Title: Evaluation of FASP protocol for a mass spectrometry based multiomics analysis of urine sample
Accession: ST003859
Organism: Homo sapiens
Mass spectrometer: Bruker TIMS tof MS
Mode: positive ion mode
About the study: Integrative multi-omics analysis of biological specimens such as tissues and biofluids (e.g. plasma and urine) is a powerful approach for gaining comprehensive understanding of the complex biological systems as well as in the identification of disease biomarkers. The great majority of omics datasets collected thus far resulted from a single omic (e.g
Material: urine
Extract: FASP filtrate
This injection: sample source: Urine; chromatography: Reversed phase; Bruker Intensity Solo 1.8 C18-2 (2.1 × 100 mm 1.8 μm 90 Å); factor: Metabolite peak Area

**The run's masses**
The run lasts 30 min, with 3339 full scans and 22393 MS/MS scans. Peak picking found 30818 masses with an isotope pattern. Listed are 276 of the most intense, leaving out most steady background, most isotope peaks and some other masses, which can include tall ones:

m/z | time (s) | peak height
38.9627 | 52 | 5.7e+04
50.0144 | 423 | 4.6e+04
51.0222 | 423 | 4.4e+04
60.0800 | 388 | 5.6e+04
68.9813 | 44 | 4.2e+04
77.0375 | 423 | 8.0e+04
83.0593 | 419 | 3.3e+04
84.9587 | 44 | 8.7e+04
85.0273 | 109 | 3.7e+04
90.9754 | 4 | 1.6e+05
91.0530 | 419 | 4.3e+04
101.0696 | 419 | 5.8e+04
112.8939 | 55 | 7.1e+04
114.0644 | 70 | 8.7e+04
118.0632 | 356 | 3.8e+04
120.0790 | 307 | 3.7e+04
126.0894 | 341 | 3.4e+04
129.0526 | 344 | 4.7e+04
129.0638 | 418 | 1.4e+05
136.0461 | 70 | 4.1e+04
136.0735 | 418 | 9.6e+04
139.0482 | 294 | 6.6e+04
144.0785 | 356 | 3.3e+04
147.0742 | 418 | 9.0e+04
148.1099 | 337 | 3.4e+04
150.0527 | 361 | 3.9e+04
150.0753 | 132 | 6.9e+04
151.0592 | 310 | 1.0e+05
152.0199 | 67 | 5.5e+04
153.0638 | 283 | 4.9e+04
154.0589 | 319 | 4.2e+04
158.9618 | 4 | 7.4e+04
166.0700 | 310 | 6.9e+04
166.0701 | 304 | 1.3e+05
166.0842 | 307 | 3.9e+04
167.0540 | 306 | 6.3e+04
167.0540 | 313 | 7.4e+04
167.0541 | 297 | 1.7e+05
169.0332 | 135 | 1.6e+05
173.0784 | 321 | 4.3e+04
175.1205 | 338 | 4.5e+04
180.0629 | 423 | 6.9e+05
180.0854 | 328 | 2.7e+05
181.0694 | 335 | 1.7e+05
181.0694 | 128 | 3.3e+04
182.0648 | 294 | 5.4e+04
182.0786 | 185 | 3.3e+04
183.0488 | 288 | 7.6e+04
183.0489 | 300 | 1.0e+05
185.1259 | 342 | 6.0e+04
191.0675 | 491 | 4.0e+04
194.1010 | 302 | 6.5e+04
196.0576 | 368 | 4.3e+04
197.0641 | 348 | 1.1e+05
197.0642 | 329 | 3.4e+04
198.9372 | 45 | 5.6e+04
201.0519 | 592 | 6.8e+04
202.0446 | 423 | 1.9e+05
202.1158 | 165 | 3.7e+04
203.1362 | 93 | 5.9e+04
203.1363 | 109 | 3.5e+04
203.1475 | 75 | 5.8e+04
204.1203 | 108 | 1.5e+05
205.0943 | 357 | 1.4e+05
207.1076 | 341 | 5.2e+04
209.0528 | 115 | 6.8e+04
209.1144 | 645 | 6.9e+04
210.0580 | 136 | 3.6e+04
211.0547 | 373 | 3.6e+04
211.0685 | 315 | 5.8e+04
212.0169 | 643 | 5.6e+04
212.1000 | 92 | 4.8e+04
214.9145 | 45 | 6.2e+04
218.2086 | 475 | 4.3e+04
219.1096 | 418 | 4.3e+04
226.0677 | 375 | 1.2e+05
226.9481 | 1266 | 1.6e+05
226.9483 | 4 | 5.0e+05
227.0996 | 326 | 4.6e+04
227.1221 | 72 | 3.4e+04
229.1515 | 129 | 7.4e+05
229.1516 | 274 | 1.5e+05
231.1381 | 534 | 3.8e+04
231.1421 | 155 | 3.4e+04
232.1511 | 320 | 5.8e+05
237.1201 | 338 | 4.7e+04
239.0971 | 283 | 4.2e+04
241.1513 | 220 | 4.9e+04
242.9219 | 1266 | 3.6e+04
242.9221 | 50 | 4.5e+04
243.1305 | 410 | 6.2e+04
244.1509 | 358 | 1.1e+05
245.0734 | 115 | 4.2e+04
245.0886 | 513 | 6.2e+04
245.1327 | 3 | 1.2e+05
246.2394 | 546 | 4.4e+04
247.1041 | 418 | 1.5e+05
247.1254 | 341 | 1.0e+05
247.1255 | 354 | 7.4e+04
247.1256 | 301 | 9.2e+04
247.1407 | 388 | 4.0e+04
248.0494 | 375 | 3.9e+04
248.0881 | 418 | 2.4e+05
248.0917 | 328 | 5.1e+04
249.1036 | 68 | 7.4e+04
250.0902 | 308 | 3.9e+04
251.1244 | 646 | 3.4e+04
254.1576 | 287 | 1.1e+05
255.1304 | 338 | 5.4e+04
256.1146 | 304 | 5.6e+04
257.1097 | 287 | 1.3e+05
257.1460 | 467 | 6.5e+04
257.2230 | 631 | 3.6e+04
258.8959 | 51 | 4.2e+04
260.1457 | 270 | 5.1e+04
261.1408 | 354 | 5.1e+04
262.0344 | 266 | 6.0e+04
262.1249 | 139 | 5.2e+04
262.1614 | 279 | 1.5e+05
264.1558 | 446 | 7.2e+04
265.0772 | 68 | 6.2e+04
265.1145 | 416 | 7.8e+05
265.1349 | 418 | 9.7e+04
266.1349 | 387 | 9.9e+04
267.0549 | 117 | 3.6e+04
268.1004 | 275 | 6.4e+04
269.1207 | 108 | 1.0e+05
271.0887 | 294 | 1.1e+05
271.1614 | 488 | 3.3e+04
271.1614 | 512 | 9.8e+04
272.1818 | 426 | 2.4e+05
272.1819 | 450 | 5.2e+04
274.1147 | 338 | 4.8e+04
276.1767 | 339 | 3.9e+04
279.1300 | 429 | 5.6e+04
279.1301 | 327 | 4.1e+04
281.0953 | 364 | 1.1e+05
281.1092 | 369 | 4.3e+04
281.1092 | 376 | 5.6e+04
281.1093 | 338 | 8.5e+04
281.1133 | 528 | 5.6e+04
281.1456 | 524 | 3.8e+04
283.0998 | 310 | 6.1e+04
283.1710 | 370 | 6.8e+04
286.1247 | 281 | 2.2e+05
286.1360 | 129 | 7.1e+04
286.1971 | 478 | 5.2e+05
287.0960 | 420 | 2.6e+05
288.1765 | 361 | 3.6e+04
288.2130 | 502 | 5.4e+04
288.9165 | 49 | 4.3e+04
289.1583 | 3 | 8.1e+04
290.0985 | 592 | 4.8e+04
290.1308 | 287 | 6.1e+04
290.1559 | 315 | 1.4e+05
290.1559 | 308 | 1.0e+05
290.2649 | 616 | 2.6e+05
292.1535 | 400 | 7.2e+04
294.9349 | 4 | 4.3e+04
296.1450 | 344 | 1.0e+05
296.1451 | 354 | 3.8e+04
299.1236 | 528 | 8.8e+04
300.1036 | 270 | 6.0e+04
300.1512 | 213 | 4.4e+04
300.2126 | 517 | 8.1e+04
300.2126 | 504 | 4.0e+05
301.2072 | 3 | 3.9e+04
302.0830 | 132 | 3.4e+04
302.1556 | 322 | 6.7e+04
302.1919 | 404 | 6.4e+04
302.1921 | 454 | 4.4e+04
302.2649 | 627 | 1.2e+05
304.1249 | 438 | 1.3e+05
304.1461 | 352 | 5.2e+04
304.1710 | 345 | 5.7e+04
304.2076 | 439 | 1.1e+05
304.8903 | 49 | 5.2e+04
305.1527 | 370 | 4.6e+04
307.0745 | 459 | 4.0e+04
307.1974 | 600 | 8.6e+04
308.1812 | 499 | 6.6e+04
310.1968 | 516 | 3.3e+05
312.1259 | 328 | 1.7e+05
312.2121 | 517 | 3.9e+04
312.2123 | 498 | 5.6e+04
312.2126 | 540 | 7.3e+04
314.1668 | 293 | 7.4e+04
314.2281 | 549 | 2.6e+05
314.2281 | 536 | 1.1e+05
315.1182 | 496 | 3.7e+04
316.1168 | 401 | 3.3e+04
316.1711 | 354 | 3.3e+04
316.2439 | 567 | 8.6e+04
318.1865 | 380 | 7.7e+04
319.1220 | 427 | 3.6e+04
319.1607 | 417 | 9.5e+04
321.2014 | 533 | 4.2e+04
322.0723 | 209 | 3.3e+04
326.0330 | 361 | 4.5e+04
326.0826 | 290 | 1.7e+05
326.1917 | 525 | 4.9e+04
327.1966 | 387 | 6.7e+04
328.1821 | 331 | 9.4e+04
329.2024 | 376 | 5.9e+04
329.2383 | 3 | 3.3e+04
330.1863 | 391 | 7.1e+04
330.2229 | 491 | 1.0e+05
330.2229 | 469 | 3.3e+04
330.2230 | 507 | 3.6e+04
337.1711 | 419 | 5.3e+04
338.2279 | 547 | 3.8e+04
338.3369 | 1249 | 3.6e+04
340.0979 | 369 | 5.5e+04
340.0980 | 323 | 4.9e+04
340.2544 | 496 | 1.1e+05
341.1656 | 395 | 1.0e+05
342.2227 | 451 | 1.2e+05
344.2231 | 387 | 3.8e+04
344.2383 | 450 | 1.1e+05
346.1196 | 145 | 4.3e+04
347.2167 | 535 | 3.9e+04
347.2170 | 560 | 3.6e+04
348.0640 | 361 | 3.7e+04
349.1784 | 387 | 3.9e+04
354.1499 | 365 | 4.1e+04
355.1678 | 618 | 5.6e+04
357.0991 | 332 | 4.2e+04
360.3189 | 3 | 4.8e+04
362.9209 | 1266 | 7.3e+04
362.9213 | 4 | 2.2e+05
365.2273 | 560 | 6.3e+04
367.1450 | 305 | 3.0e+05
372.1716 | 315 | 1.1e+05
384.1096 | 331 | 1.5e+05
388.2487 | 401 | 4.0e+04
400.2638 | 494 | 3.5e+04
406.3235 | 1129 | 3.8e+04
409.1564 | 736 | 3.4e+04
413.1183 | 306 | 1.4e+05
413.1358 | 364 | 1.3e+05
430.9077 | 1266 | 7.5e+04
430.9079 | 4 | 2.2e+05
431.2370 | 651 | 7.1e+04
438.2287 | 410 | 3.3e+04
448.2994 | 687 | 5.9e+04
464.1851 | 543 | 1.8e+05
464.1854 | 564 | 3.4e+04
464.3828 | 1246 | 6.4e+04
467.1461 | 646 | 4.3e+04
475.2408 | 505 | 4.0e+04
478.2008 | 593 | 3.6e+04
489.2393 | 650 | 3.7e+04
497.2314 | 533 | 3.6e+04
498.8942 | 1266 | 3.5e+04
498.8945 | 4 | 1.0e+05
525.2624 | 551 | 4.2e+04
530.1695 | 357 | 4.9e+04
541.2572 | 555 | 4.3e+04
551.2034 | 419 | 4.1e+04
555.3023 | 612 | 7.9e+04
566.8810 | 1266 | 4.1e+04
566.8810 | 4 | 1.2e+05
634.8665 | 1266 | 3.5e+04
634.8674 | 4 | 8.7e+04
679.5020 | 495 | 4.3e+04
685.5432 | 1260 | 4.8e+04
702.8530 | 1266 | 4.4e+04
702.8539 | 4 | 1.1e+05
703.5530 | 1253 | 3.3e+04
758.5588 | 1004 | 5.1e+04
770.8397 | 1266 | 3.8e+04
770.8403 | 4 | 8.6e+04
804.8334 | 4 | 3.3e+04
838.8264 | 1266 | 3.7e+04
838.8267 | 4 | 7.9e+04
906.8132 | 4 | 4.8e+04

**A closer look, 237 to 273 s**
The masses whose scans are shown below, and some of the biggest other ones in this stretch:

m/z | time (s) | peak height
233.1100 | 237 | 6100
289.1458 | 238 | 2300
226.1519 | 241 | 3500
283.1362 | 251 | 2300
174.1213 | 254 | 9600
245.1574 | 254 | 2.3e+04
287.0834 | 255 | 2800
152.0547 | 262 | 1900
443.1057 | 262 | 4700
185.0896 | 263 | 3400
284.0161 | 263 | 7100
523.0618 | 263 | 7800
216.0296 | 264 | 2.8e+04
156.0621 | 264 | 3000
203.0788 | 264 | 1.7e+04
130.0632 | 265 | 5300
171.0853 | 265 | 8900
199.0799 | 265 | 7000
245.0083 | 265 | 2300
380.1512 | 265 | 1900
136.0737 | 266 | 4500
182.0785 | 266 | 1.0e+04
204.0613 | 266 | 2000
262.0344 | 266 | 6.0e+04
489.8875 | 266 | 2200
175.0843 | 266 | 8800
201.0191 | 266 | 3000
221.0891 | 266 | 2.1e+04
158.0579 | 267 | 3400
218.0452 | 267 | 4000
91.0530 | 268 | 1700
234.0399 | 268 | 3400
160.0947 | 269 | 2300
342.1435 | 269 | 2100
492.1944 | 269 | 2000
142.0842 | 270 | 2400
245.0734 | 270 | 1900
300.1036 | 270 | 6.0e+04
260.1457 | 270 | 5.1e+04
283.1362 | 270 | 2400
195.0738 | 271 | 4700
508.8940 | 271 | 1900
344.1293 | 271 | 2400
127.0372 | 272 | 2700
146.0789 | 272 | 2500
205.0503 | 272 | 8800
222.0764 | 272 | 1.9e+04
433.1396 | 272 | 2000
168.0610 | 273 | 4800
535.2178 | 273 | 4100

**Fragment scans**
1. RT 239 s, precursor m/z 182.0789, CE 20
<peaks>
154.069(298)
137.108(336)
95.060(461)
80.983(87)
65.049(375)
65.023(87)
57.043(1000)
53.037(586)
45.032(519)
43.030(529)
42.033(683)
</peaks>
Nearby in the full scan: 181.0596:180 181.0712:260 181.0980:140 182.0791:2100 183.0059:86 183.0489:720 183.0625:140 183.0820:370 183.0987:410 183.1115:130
Tentative composition C9H12NO3+. A better scan would help confirm this. Some main peaks are unassigned, so the spectrum may be mixed.

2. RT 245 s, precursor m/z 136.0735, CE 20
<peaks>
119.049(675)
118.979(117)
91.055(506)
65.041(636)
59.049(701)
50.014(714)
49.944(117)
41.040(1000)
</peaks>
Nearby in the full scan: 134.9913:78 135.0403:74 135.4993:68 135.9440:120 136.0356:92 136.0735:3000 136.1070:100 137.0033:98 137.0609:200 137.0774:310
Ion formula C8H10NO+; adduct and structure open. A better scan would help confirm this.
Annotated peaks:
  41.040 C3H5+ loss of C5H5NO
  59.049 C3H7O+ loss of C5H3N
  91.055 C7H7+ loss of CH3NO
  119.049 C8H7O+ loss of NH3

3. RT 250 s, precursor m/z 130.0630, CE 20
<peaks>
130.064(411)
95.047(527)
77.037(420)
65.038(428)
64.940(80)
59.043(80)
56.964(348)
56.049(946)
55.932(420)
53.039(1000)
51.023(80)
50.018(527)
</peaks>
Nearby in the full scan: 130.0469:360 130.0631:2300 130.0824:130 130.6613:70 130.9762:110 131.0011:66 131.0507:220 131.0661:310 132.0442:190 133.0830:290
Ion formula C9H8N+; adduct and structure open. A better scan would help confirm this.

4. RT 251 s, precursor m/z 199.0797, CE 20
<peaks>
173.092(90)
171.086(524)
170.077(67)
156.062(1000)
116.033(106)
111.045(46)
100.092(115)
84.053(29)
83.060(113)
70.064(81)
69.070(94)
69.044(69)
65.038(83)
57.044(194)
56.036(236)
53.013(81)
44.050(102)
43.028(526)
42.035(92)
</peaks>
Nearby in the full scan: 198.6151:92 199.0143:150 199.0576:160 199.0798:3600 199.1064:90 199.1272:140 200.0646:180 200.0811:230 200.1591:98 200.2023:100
C7H11N4O3+; most likely C7H10N4O3 as [M+H]+. No structure assigned.
Ranked candidates for C7H10N4O3 [M+H]+:
  N-(2-amino-4,6-dimethoxypyrimidin-5-yl)formamide, COc1nc(N)nc(OC)c1NC=O (0.07)
  6-Amino-5-formamido-1,3-dimethyluracil, Cn1c(N)c(NC=O)c(=O)n(C)c1=O (0.04)
  none of these (0.89)
Annotated peaks:
  42.035 C2H4N+ loss of C5H7N3O3
  44.050 C2H6N+ loss of C5H5N3O3
  53.013 C2HN2+ loss of C5H10N2O3
  57.044 C2H5N2+ loss of C5H6N2O3
  65.038 C5H5+ loss of C2H6N4O3
  69.044 C3H5N2+ loss of C4H6N2O3
  69.070 C5H9+ loss of C2H2N4O3
  70.064 C4H8N+ loss of C3H3N3O3
  83.060 C4H7N2+ loss of C3H4N2O3
  116.033 C4H6NO3+ loss of C3H5N3
  171.086 C6H11N4O2+ loss of CO

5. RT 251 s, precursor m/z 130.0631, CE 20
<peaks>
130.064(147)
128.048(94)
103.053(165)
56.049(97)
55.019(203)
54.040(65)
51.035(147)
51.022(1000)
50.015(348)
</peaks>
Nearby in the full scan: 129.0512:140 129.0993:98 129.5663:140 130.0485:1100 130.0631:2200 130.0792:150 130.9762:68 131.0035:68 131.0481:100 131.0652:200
Tentative composition C9H8N+. A better scan would help confirm this.
Annotated peaks:
  51.022 C4H3+ loss of C5H5N
  103.053 C8H7+ loss of HCN
  130.064 C9H8N+ (precursor)

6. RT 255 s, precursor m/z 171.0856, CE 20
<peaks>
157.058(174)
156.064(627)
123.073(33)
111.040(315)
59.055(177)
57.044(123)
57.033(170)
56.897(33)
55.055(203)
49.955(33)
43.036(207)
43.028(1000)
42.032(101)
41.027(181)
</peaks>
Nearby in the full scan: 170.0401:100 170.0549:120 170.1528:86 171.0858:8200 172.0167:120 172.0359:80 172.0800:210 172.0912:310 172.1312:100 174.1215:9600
Comes out with scan 4, whose fragments include this mass, so it may be a piece formed before the scan. Without that clue: Ion formula C6H11N4O2+; adduct and structure open. Likely class: Diazines.
Annotated peaks:
  42.032 C2H4N+ loss of C4H7N3O2
  55.055 C4H7+ loss of C2H4N4O2
  57.033 C3H5O+ loss of C3H6N4O
  57.044 C2H5N2+ loss of C4H6N2O2

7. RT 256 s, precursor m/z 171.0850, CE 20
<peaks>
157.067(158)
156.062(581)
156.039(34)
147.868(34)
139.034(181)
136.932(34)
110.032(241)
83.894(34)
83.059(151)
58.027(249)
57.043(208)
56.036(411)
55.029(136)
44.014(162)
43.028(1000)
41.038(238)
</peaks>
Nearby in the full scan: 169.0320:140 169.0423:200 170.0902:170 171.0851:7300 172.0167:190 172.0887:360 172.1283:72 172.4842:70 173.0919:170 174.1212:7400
Appears at about the same time as scan 4, whose fragments include this mass, so it may be a piece formed before the scan. Without that clue: Ion formula C6H11N4O2+; adduct and structure open. Likely class: Diazines.
Annotated peaks:
  41.038 C3H5+ loss of C3H6N4O2
  44.014 CH2NO+ loss of C5H9N3O
  55.029 C2H3N2+ loss of C4H8N2O2
  57.043 C2H5N2+ loss of C4H6N2O2
  83.059 C4H7N2+ loss of C2H4N2O2

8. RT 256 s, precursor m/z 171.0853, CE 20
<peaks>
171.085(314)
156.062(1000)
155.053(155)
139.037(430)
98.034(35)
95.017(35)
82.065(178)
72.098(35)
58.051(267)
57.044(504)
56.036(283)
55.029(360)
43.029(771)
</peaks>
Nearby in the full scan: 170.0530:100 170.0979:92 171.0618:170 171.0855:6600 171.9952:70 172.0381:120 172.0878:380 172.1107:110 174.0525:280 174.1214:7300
Elutes with scan 4, whose fragments include this mass, so it may be a piece broken off in the ion source. From this scan alone: Ion formula C6H11N4O2+; adduct and structure open. Likely class: Diazines.
Annotated peaks:
  55.029 C2H3N2+ loss of C4H8N2O2
  57.044 C2H5N2+ loss of C4H6N2O2
  82.065 C5H8N+ loss of CH3N3O2

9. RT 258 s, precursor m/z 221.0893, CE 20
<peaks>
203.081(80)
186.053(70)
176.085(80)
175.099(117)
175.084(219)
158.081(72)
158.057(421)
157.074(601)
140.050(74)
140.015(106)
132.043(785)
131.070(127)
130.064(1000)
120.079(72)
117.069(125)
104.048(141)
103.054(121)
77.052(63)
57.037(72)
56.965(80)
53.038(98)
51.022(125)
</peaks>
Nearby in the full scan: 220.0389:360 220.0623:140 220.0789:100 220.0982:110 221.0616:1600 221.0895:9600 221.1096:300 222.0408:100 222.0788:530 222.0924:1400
C11H13N2O3+; most likely C11H12N2O3 as [M+H]+. No structure assigned. Likely class: Indoles and derivatives.
Ranked candidates for C11H12N2O3 [M+H]+:
  Oxindolylalanine, NC(CC1C(=O)Nc2ccccc21)C(=O)O (0.39)
  2-amino-3-(3-hydroxyindol-3-yl)propanoic acid, NC(CC1(O)C=Nc2ccccc21)C(=O)O (0.05)
  2-(3-amino-2-oxo-3,4-dihydro-1H-quinolin-4-yl)acetic acid, NC1C(=O)Nc2ccccc2C1CC(=O)O (0.04)
  NC1CC2(O)C(O)c3ccccc3N2C1=O (in silico) (0.03)
  none of these (0.49)
Annotated peaks:
  51.022 C4H3+ loss of C7H10N2O3
  53.038 C4H5+ loss of C7H8N2O3
  103.054 C8H7+ loss of C3H6N2O3
  104.048 C7H6N+ loss of C4H7NO3
  117.069 C9H9+ loss of C2H4N2O3
  120.079 C8H10N+ loss of C3H3NO3
  130.064 C9H8N+ loss of C2H5NO3
  132.043 C8H6NO+ loss of C3H7NO2
  140.050 C10H6N+
  157.074 C10H9N2+ loss of CH2O2 + H2O
  175.084 C10H11N2O+ loss of CH2O2
  186.053 C11H8NO2+ loss of H2O + NH3
  203.081 C11H11N2O2+ loss of H2O

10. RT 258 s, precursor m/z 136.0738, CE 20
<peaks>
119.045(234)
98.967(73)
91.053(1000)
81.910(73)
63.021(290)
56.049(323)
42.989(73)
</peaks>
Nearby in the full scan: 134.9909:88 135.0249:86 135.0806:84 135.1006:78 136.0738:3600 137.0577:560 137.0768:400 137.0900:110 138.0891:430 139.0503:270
Ion formula C8H10NO+; adduct and structure open.
Annotated peaks:
  56.049 C3H6N+ loss of C5H4O
  63.021 C5H3+ loss of C3H7NO
  91.053 C7H7+ loss of CH3NO

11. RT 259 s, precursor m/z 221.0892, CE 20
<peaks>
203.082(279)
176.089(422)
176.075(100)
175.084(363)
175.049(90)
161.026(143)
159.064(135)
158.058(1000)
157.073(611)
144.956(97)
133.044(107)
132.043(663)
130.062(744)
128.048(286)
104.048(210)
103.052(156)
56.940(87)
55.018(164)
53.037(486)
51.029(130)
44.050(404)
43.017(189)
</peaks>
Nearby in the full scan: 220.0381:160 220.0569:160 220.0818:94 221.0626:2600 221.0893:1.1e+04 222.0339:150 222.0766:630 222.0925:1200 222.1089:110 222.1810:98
C11H13N2O3+; most likely C11H12N2O3 as [M+H]+. No structure assigned. Likely class: Indoles and derivatives.
Ranked candidates for C11H12N2O3 [M+H]+:
  Oxindolylalanine, NC(CC1C(=O)Nc2ccccc21)C(=O)O (0.39)
  2-amino-3-(3-hydroxyindol-3-yl)propanoic acid, NC(CC1(O)C=Nc2ccccc21)C(=O)O (0.05)
  2-(3-amino-2-oxo-3,4-dihydro-1H-quinolin-4-yl)acetic acid, NC1C(=O)Nc2ccccc2C1CC(=O)O (0.04)
  NC1CC2(O)C(O)c3ccccc3N2C1=O (in silico) (0.03)
  none of these (0.49)
Annotated peaks:
  43.017 C2H3O+ loss of C9H10N2O2
  44.050 C2H6N+ loss of C9H7NO3
  53.037 C4H5+ loss of C7H8N2O3
  55.018 C3H3O+ loss of C8H10N2O2
  103.052 C8H7+ loss of C3H6N2O3
  104.048 C7H6N+ loss of C4H7NO3
  128.048 C9H6N+ loss of C2H7NO3
  132.043 C8H6NO+ loss of C3H7NO2
  158.058 C10H8NO+ loss of CH5NO2
  175.049 C9H7N2O2+ loss of C2H6O
  175.084 C10H11N2O+ loss of CH2O2
  203.082 C11H11N2O2+ loss of H2O

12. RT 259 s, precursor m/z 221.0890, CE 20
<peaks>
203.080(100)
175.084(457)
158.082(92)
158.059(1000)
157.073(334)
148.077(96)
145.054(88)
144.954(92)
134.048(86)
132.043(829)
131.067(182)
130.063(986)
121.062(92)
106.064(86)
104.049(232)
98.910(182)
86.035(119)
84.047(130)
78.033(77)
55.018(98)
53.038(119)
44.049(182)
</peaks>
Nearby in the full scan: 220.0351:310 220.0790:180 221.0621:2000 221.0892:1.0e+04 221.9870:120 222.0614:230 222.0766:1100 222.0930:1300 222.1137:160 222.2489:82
C11H13N2O3+; most likely C11H12N2O3 as [M+H]+. No structure assigned. Likely class: Indoles and derivatives.
Ranked candidates for C11H12N2O3 [M+H]+:
  Oxindolylalanine, NC(CC1C(=O)Nc2ccccc21)C(=O)O (0.39)
  2-amino-3-(3-hydroxyindol-3-yl)propanoic acid, NC(CC1(O)C=Nc2ccccc21)C(=O)O (0.05)
  2-(3-amino-2-oxo-3,4-dihydro-1H-quinolin-4-yl)acetic acid, NC1C(=O)Nc2ccccc2C1CC(=O)O (0.04)
  NC1CC2(O)C(O)c3ccccc3N2C1=O (in silico) (0.03)
  none of these (0.49)
Annotated peaks:
  44.049 C2H6N+ loss of C9H7NO3
  53.038 C4H5+ loss of C7H8N2O3
  55.018 C3H3O+ loss of C8H10N2O2
  78.033 C5H4N+ loss of C6H9NO3
  104.049 C7H6N+ loss of C4H7NO3
  106.064 C7H8N+ loss of C4H5NO3
  130.063 C9H8N+ loss of C2H5NO3
  132.043 C8H6NO+ loss of C3H7NO2
  148.077 C9H10NO+ loss of C2H3NO2
  158.059 C10H8NO+ loss of CH5NO2
  175.084 C10H11N2O+ loss of CH2O2
  203.080 C11H11N2O2+ loss of H2O

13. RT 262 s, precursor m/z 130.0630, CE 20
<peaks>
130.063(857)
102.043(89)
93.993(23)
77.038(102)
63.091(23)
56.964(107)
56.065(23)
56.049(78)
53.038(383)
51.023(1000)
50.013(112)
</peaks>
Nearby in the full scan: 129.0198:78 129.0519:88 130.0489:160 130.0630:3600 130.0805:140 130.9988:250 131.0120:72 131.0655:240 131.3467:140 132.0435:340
Ion formula C9H8N+; adduct and structure open.
Annotated peaks:
  51.023 C4H3+ loss of C5H5N
  53.038 C4H5+ loss of C5H3N
  77.038 C6H5+ loss of C3H3N
  130.063 C9H8N+ (precursor)

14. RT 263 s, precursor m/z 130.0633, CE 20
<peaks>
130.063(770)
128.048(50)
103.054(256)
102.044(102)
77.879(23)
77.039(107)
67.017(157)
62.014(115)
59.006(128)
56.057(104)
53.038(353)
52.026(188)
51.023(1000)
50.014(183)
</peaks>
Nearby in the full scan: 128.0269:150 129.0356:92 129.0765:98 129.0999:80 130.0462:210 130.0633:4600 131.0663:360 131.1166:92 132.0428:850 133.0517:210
Ion formula C9H8N+; adduct and structure open.
Annotated peaks:
  51.023 C4H3+ loss of C5H5N
  53.038 C4H5+ loss of C5H3N
  77.039 C6H5+ loss of C3H3N
  103.054 C8H7+ loss of HCN
  130.063 C9H8N+ (precursor)

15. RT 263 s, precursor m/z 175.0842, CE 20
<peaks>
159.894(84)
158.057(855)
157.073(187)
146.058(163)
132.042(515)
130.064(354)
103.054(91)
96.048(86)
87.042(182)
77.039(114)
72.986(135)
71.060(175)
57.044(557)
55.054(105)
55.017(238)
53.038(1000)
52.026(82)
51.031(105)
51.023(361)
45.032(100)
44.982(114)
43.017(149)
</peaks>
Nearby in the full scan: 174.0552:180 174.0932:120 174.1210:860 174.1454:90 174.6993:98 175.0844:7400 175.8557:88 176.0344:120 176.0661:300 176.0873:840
Comes out with scan 9, which has this ion among its fragments, so it may be a piece broken off in the ion source. Going by this scan only: Tentative composition C10H11N2O+. A better scan would help confirm this.
Annotated peaks:
  43.017 C2H3O+ loss of C8H8N2
  45.032 C2H5O+ loss of C8H6N2
  51.023 C4H3+ loss of C6H8N2O
  53.038 C4H5+ loss of C6H6N2O
  55.017 C3H3O+ loss of C7H8N2
  55.054 C4H7+ loss of C6H4N2O
  57.044 C2H5N2+ loss of C8H6O
  71.060 C3H7N2+ loss of C7H4O
  77.039 C6H5+ loss of C4H6N2O
  103.054 C8H7+ loss of C2H4N2O
  130.064 C9H8N+ loss of CH3NO
  132.042 C8H6NO+ loss of C2H5N
  146.058 C9H8NO+ loss of CH3N
  158.057 C10H8NO+ loss of NH3

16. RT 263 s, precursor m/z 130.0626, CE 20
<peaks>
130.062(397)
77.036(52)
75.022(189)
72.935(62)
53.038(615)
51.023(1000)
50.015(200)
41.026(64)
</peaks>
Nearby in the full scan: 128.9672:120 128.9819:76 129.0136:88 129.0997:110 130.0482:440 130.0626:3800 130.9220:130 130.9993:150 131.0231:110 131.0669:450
Ion formula C9H8N+; adduct and structure open.
Annotated peaks:
  51.023 C4H3+ loss of C5H5N
  53.038 C4H5+ loss of C5H3N

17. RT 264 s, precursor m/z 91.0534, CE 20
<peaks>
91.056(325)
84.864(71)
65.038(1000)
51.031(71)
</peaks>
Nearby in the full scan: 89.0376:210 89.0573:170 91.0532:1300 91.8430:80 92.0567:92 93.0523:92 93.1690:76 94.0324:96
Comes out with scan 10, whose fragments include this mass, so it may be a piece formed before the scan. From this scan alone: Tentative composition C7H7+.
Annotated peaks:
  65.038 C5H5+ loss of C2H2
  91.056 C7H7+ (precursor)

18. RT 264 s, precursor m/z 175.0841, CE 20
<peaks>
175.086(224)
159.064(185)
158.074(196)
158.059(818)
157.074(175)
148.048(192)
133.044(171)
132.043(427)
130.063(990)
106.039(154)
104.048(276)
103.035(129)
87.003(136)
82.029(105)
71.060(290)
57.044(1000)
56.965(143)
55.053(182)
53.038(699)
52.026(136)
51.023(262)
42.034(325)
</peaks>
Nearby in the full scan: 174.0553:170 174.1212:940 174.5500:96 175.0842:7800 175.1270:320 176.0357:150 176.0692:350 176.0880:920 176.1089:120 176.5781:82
Comes out with scan 9, which has this ion among its fragments, so it may be a piece broken off in the ion source. Going by this scan only: Tentative composition C10H11N2O+.
Annotated peaks:
  42.034 C2H4N+ loss of C8H7NO
  51.023 C4H3+ loss of C6H8N2O
  53.038 C4H5+ loss of C6H6N2O
  55.053 C4H7+ loss of C6H4N2O
  57.044 C2H5N2+ loss of C8H6O
  71.060 C3H7N2+ loss of C7H4O
  82.029 C4H4NO+ loss of C6H7N
  104.048 C7H6N+ loss of C3H5NO
  130.063 C9H8N+ loss of CH3NO
  132.043 C8H6NO+ loss of C2H5N
  157.074 C10H9N2+ loss of H2O
  158.059 C10H8NO+ loss of NH3
  175.086 C10H11N2O+ (precursor)

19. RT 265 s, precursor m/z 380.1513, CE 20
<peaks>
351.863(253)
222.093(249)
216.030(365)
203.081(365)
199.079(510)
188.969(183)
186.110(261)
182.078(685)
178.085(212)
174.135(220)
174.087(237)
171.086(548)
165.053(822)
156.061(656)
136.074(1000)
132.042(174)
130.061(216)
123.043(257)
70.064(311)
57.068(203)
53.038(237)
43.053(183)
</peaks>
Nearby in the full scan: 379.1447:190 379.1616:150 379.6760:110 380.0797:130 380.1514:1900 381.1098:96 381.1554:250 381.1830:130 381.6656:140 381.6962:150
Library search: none. No confident formula. Small ions: 70.064 C4H8N+, 57.068 C4H9+, 43.053 C3H7+.

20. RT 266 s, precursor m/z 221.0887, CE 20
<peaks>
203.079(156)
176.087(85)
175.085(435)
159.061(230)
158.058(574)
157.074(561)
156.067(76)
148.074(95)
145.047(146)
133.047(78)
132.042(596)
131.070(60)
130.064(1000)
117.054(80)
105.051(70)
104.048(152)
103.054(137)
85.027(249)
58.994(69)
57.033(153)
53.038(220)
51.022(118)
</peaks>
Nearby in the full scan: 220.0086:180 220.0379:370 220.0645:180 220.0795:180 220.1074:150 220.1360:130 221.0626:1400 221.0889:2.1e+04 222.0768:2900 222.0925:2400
C11H13N2O3+; most likely C11H12N2O3 as [M+H]+. No structure assigned.
Annotated peaks:
  51.022 C4H3+ loss of C7H10N2O3
  53.038 C4H5+ loss of C7H8N2O3
  57.033 C3H5O+ loss of C8H8N2O2
  85.027 C4H5O2+ loss of C7H8N2O
  103.054 C8H7+ loss of C3H6N2O3
  104.048 C7H6N+ loss of C4H7NO3
  117.054 C5H9O3+ loss of C6H4N2
  130.064 C9H8N+ loss of C2H5NO3
  132.042 C8H6NO+ loss of C3H7NO2
  148.074 C9H10NO+ loss of C2H3NO2
  157.074 C10H9N2+ loss of CH2O2 + H2O
  158.058 C10H8NO+ loss of CH5NO2
  175.085 C10H11N2O+ loss of CH2O2
  203.079 C11H11N2O2+ loss of H2O

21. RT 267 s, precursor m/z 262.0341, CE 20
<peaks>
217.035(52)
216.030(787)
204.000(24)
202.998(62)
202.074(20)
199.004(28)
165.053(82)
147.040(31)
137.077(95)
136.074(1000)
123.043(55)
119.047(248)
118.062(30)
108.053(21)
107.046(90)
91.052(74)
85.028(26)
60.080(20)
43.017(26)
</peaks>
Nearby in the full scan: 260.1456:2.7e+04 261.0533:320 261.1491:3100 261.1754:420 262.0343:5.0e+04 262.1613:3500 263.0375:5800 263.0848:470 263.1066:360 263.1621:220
Likely tyrosine O-sulfate, NC(Cc1ccc(OS(=O)(=O)O)cc1)C(=O)O (C9H11NO6S, [M+H]+). Likely class: Carboxylic acids and derivatives.
Ranked candidates for C9H11NO6S [M+H]+:
  tyrosine O-sulfate, NC(Cc1ccc(OS(=O)(=O)O)cc1)C(=O)O (0.76)
  none of these (0.24)
Annotated peaks:
  119.047 C8H7O+ loss of CH5NO5S
  123.043 C7H7O2+ loss of C2H5NO4S
  136.074 C8H10NO+ tyrosine immonium
  165.053 C9H9O3+ loss of H3NO3S
  202.998 C7H7O5S+ loss of C2H5NO
  216.030 C8H10NO4S+ loss of CH2O2

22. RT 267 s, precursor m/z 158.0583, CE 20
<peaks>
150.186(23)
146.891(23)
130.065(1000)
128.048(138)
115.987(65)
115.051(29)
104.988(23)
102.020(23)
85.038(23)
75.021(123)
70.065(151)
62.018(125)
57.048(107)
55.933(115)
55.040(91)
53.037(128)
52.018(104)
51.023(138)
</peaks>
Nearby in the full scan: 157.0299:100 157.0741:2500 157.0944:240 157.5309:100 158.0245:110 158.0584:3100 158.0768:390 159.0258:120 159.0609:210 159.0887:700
Appears at about the same time as scan 11, which has this ion among its fragments, so it may be a piece broken off in the ion source. Without that clue: Tentative composition C10H8NO+. Possibly formed in the source.
Annotated peaks:
  51.023 C4H3+ loss of C6H5NO
  52.018 C3H2N+ loss of C7H6O
  53.037 C4H5+ loss of C6H3NO
  128.048 C9H6N+ loss of CH2O
  130.065 C9H8N+ loss of CO

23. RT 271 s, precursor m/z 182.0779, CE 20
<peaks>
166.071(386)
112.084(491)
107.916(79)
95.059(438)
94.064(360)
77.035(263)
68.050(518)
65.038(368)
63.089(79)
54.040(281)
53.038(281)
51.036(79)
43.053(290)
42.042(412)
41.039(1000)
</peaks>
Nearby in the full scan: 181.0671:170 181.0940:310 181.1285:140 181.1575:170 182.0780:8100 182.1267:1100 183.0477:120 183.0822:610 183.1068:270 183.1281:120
Ion formula C9H12NO3+; adduct and structure open. A better scan would help confirm this.
Ranked candidates for C9H11NO3 [M+H]+:
  Tyrosine, NC(Cc1ccc(O)cc1)C(=O)O (0.21)
  none of these (0.79)
Annotated peaks:
  41.039 C3H5+ loss of C6H7NO3
  43.053 C3H7+ loss of C6H5NO3
  53.038 C4H5+ loss of C5H7NO3
  65.038 C5H5+ loss of C4H7NO3
  68.050 C4H6N+ loss of C5H6O3
  94.064 C6H8N+ loss of C3H4O3

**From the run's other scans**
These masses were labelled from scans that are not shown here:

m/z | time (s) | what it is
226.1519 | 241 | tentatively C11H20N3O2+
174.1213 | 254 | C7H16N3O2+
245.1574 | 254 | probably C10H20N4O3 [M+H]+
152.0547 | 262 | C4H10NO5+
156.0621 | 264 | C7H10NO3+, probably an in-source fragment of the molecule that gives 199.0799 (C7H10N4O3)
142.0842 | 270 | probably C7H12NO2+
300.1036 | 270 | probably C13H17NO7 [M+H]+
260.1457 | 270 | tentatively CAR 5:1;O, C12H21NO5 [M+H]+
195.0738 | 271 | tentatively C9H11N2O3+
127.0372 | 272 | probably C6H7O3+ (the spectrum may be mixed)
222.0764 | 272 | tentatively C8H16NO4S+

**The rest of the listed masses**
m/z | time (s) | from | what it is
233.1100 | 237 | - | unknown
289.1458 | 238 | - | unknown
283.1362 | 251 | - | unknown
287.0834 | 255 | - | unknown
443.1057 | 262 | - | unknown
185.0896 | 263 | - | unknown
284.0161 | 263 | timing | probably [M+Na]+ of the molecule that gives 262.0344 (likely tyrosine O-sulfate)
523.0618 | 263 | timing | probably [2M+H]+ of the molecule that gives 262.0344 (likely tyrosine O-sulfate)
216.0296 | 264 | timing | probably an in-source fragment of the molecule that gives 262.0344 (likely tyrosine O-sulfate)
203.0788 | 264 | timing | probably [M+H-H2O]+ of the molecule that gives 221.0891 (C11H12N2O3)
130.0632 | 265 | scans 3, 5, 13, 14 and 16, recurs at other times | probably C9H8N+ (perhaps background, or a peak's tail)
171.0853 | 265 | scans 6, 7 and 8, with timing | C6H11N4O2+, probably an in-source fragment of the molecule that gives 199.0799 (C7H10N4O3)
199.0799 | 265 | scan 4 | probably C7H10N4O3 [M+H]+
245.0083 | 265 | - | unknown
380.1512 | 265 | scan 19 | unknown
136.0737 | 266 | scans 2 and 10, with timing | C8H10NO+, probably an in-source fragment of the molecule that gives 262.0344 (likely tyrosine O-sulfate)
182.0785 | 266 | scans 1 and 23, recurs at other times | tentatively C9H12NO3+ (the spectrum may be mixed) (perhaps background, or a peak's tail)
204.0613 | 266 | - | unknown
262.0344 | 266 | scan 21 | likely tyrosine O-sulfate, C9H11NO6S [M+H]+
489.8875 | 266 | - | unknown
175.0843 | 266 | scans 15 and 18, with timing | C10H11N2O+, probably an in-source fragment of the molecule that gives 221.0891 (C11H12N2O3)
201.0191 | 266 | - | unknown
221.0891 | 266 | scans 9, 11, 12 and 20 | probably C11H12N2O3 [M+H]+
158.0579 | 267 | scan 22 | tentatively C10H8NO+
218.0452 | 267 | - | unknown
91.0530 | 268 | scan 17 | tentatively C7H7+
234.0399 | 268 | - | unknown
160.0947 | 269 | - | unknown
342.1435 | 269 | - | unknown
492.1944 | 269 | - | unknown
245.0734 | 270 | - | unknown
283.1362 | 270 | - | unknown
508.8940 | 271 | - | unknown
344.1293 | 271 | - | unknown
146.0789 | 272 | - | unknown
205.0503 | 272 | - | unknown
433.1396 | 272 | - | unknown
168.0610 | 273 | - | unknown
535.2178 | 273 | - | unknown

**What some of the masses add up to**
- At 265 s, 3 masses probably come from one molecule, C7H10N4O3: 199.0799 [M+H]+, 156.0621 fragment and 171.0853 fragment.
- At 266 s, 5 masses probably come from one molecule, likely tyrosine O-sulfate (C9H11NO6S): 262.0344 [M+H]+, 284.0161 [M+Na]+, 523.0618 [2M+H]+, 136.0737 fragment and 216.0296 fragment.
- At 266 s, 3 masses probably come from one molecule, C11H12N2O3: 221.0891 [M+H]+, 203.0788 [M+H-H2O]+ and 175.0843 fragment.